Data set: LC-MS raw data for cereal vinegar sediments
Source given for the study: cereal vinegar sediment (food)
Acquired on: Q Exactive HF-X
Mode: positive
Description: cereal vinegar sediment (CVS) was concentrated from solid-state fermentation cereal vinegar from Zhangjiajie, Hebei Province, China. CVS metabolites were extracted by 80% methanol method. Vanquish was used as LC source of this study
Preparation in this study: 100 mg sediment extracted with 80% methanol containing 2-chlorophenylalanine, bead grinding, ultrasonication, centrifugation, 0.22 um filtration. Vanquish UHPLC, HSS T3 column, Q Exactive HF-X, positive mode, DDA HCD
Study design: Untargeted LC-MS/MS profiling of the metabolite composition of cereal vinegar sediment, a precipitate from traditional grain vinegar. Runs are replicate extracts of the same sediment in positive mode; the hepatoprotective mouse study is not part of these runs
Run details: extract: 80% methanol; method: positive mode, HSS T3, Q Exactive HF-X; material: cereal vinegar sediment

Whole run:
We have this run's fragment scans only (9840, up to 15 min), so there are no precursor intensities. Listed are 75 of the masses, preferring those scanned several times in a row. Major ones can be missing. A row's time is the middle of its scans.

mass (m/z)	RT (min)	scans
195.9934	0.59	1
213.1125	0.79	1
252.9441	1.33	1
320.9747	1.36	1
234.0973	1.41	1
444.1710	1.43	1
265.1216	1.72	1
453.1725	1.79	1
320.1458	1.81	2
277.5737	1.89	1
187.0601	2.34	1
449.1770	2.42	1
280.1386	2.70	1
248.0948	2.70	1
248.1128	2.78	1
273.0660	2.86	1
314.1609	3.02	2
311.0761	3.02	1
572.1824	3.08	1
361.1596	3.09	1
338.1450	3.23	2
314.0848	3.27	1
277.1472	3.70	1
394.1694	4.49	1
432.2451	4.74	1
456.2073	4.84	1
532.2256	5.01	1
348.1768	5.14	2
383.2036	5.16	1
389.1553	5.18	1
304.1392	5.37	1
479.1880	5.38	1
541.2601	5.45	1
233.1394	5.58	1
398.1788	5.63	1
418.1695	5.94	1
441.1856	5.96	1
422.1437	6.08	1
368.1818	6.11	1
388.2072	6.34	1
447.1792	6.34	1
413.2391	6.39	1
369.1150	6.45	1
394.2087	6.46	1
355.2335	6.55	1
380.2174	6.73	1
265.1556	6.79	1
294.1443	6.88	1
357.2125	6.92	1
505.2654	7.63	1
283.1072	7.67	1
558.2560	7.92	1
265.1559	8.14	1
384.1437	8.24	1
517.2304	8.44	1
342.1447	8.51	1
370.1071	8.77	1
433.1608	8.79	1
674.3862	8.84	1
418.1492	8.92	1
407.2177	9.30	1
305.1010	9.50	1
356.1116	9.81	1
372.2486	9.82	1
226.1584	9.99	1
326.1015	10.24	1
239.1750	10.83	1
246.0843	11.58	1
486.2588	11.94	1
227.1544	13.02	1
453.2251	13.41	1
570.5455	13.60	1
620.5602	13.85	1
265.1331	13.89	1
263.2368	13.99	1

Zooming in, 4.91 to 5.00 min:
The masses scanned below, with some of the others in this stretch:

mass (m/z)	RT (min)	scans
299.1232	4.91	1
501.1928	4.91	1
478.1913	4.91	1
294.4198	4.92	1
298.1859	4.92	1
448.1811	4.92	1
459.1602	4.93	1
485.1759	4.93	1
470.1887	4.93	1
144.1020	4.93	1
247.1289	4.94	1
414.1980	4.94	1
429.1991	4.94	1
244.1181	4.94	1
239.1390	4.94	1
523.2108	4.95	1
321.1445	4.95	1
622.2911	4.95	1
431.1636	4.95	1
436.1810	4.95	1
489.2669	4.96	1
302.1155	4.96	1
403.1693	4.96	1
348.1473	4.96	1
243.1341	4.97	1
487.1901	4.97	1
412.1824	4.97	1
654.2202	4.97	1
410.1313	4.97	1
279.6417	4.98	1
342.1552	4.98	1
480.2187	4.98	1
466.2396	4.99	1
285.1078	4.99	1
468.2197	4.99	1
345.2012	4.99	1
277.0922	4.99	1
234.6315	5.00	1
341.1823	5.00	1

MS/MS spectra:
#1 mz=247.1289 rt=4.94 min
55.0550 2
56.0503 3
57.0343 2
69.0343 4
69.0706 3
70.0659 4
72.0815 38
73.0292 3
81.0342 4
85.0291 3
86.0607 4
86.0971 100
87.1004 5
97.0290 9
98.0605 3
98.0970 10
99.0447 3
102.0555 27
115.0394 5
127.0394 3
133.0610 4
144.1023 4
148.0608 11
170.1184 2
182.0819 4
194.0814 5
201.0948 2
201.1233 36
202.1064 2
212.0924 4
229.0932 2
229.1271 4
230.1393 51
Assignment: Likely formula C10H18N2O5 ([M+H]+, ion C10H19N2O5+). Confidence 0.92.

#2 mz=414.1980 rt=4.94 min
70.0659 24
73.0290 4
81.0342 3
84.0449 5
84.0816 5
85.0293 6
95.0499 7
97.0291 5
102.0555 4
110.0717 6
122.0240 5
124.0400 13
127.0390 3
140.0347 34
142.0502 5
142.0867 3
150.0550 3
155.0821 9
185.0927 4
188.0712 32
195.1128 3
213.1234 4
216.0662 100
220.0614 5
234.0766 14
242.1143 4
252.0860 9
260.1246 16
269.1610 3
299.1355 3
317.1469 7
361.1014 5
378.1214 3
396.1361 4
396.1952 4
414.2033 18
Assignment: Best ion formula, uncertain: C17H28N5O7+. This spectrum alone may not be enough to confirm it. Confidence 0.67.

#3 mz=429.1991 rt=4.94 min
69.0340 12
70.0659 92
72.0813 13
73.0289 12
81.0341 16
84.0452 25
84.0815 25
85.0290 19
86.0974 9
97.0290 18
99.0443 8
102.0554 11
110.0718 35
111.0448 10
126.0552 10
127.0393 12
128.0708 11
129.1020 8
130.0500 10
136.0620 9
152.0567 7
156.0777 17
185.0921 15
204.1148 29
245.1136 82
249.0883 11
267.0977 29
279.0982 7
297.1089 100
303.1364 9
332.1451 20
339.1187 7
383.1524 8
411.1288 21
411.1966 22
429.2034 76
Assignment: Small ions: 110.0718 C5H8N3+, 85.0290 C4H5O2+, 84.0815 C5H10N+, 84.0452 C4H6NO+, 70.0659 C4H8N+.

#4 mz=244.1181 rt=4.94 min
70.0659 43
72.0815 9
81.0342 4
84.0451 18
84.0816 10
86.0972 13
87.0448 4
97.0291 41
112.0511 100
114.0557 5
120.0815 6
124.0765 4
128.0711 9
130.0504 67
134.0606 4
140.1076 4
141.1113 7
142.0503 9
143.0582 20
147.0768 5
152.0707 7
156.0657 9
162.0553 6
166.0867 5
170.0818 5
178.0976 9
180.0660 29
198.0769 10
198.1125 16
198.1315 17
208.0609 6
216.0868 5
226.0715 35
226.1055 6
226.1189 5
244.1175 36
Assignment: Precursor loses CH2O2 to 198.1125, C2H6O to 198.0769. Likely formula C11H17NO5 ([M+H]+, ion C11H18NO5+). Confidence 0.95.

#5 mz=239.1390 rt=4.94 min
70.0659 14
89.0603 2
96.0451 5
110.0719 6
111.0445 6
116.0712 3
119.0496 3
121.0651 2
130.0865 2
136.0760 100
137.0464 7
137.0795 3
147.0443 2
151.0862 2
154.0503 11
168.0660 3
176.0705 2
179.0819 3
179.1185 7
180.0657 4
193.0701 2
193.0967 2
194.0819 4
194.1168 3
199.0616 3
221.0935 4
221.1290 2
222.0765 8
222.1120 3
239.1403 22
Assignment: Peaks explained: 136.0760 C8H10NO+, 70.0659 C4H8N+. Likely formula C12H18N2O3 ([M+H]+, ion C12H19N2O3+). Confidence 0.80.

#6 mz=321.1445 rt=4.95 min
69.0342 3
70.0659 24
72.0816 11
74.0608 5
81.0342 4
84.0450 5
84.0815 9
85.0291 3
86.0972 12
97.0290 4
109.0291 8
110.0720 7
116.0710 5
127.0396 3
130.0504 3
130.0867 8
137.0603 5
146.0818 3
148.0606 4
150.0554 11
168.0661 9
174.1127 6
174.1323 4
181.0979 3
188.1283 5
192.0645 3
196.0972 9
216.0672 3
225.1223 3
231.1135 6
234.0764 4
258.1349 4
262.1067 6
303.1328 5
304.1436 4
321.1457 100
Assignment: Assigned product ions: 150.0554 C8H8NO2+, 86.0972 C5H12N+, 70.0659 C4H8N+. Best ion formula, uncertain: C16H21N2O5+. Confidence 0.51.

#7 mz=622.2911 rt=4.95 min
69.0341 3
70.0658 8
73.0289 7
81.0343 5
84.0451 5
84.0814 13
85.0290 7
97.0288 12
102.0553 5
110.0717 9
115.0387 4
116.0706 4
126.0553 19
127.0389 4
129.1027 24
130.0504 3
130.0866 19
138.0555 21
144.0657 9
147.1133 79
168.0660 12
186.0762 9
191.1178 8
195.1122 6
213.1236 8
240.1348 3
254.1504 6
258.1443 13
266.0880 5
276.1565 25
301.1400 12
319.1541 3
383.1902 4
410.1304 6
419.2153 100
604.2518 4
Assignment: Precursor loses C8H13NO5 to 419.2153. Tentatively CC(=O)NC1C(O)OC(CO)C(O)C1OC(C)C(=O)NC(C)C(=O)NC(CCC(=O)NC(CCCCN)C(=O)O)C(=O)O or a related isomer (C25H43N5O13, [M+H]+). Confidence 0.52.
Candidates for C25H43N5O13 [M+H]+, with the chance of each:
  CC(=O)NC1C(O)OC(CO)C(O)C1OC(C)C(=O)NC(C)C(=O)NC(CCC(=O)NC(CCCCN)C(=O)O)C(=O)O 16%
  other 84%

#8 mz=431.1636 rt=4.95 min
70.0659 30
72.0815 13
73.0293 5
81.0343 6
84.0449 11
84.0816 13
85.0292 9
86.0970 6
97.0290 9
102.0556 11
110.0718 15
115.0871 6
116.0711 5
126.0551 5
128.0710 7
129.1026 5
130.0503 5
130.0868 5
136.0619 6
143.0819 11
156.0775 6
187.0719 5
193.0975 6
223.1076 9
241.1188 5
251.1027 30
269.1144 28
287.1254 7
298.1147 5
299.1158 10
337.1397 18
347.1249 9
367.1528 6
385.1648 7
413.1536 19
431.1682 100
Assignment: Precursor loses C6H12O6 to 251.1027. Best ion formula, uncertain: C16H28N2NaO10+. Another ion of the same compound would help confirm this. Confidence 0.70.

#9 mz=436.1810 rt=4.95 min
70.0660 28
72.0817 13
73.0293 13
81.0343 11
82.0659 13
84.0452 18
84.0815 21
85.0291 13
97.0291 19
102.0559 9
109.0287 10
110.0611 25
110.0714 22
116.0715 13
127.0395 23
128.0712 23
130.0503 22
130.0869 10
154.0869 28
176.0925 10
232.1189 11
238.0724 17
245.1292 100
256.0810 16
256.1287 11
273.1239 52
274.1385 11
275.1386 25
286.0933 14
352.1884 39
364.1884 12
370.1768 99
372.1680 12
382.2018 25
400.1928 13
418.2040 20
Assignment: Precursor loses CH2O2 + H2O to 372.1680. Small ions: 154.0869 C8H12NO2+, 130.0503 C5H8NO3+, 128.0712 C6H10NO2+, 127.0395 C6H7O3+, 70.0660 C4H8N+.

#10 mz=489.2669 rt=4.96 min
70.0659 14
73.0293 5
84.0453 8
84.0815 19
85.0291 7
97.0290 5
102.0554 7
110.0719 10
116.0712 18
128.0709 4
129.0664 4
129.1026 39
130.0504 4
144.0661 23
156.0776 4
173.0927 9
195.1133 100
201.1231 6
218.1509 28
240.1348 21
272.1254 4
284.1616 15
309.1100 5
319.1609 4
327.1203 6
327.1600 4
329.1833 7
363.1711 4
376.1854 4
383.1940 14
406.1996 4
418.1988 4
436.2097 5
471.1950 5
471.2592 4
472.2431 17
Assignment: Likely formula C20H36N6O8 ([M+H]+, ion C20H37N6O8+). Confidence 0.96.

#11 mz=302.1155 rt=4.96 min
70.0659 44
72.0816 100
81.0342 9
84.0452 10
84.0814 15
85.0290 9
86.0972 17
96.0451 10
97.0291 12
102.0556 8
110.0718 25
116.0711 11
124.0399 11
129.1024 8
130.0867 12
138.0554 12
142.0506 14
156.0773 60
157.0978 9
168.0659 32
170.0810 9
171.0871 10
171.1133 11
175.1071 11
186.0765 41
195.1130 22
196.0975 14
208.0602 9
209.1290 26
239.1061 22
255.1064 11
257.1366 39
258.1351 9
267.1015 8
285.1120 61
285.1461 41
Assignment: Small ions: 168.0659 C8H10NO3+, 156.0773 C6H10N3O2+, 110.0718 C5H8N3+, 72.0816 C4H10N+, 70.0659 C4H8N+.

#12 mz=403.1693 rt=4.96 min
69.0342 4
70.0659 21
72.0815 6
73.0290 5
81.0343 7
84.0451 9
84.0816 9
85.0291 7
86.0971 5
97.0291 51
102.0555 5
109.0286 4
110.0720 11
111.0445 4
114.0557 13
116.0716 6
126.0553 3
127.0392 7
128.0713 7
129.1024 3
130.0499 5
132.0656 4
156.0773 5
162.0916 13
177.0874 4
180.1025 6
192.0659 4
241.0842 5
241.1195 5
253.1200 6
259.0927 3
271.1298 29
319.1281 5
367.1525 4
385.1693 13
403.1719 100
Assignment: Best ion formula, uncertain: C17H27N2O9+. Another ion of the same compound would help confirm this. Confidence 0.61.

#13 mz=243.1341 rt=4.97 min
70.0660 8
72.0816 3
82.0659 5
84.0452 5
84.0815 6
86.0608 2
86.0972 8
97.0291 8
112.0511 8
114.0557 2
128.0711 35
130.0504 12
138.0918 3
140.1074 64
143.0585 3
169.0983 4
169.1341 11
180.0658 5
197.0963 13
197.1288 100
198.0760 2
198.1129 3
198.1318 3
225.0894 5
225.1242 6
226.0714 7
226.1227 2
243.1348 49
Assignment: Peaks explained: 197.1288 C10H17N2O2+, 169.1341 C9H17N2O+, 140.1074 C8H14NO+, 130.0504 C5H8NO3+, 128.0711 C6H10NO2+, 97.0291 C5H5O2+. Likely formula C11H18N2O4 ([M+H]+, ion C11H19N2O4+). Confidence 0.86.

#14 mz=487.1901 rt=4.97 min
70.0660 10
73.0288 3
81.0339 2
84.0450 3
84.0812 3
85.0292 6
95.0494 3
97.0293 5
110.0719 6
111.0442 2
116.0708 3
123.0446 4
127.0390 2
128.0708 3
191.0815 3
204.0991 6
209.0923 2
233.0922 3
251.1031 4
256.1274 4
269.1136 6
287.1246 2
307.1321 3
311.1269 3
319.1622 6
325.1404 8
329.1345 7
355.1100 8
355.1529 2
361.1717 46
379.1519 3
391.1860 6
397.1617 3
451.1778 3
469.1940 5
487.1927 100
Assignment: Small ions: 123.0446 C7H7O2+, 110.0719 C5H8N3+, 97.0293 C5H5O2+, 85.0292 C4H5O2+, 70.0660 C4H8N+. Ranked ion formulas (unconfirmed): C19H32N2NaO11+ 0.13.

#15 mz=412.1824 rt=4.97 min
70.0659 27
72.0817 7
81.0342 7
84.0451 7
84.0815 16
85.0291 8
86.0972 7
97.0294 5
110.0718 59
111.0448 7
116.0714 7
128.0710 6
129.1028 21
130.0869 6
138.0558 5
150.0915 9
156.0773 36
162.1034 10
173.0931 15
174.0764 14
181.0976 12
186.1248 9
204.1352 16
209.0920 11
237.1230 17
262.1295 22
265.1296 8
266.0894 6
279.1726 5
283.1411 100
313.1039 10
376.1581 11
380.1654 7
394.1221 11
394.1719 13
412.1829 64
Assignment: Precursor loses C5H7NO3 to 283.1411. Likely formula C17H25N5O7 ([M+H]+, ion C17H26N5O7+). Confidence 0.72.

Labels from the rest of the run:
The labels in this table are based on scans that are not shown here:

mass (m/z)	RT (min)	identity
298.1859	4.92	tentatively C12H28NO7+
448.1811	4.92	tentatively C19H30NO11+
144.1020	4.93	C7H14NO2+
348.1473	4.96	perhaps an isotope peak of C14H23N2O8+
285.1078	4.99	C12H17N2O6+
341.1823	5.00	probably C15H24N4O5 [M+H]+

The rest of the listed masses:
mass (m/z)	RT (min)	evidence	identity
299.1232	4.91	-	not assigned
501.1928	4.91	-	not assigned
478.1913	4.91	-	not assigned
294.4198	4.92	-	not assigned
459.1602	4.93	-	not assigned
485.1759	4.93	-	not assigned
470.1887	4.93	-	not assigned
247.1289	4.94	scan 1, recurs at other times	probably C10H18N2O5 [M+H]+ (perhaps background, or a peak's tail)
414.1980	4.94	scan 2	tentatively C17H28N5O7+
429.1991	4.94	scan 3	not assigned
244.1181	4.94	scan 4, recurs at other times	probably C11H17NO5 [M+H]+ (perhaps background, or a peak's tail)
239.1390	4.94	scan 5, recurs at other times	probably C12H18N2O3 [M+H]+ (perhaps background, or a peak's tail)
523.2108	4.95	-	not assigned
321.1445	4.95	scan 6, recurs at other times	tentatively C16H21N2O5+ (perhaps background, or a peak's tail)
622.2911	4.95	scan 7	tentatively CC(=O)NC1C(O)OC(CO)C(O)C1OC(C)C(=O)NC(C)C(=O)NC(CCC(=O)NC(CCCCN)C(=O)O)C(=O)O or an isomer, C25H43N5O13 [M+H]+
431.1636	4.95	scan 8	tentatively C16H28N2NaO10+
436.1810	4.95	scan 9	not assigned
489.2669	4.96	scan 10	probably C20H36N6O8 [M+H]+
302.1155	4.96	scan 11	not assigned
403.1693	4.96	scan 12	tentatively C17H27N2O9+
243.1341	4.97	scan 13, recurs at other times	probably C11H18N2O4 [M+H]+ (perhaps background, or a peak's tail)
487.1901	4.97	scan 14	not assigned
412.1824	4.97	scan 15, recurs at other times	probably C17H25N5O7 [M+H]+ (perhaps background, or a peak's tail)
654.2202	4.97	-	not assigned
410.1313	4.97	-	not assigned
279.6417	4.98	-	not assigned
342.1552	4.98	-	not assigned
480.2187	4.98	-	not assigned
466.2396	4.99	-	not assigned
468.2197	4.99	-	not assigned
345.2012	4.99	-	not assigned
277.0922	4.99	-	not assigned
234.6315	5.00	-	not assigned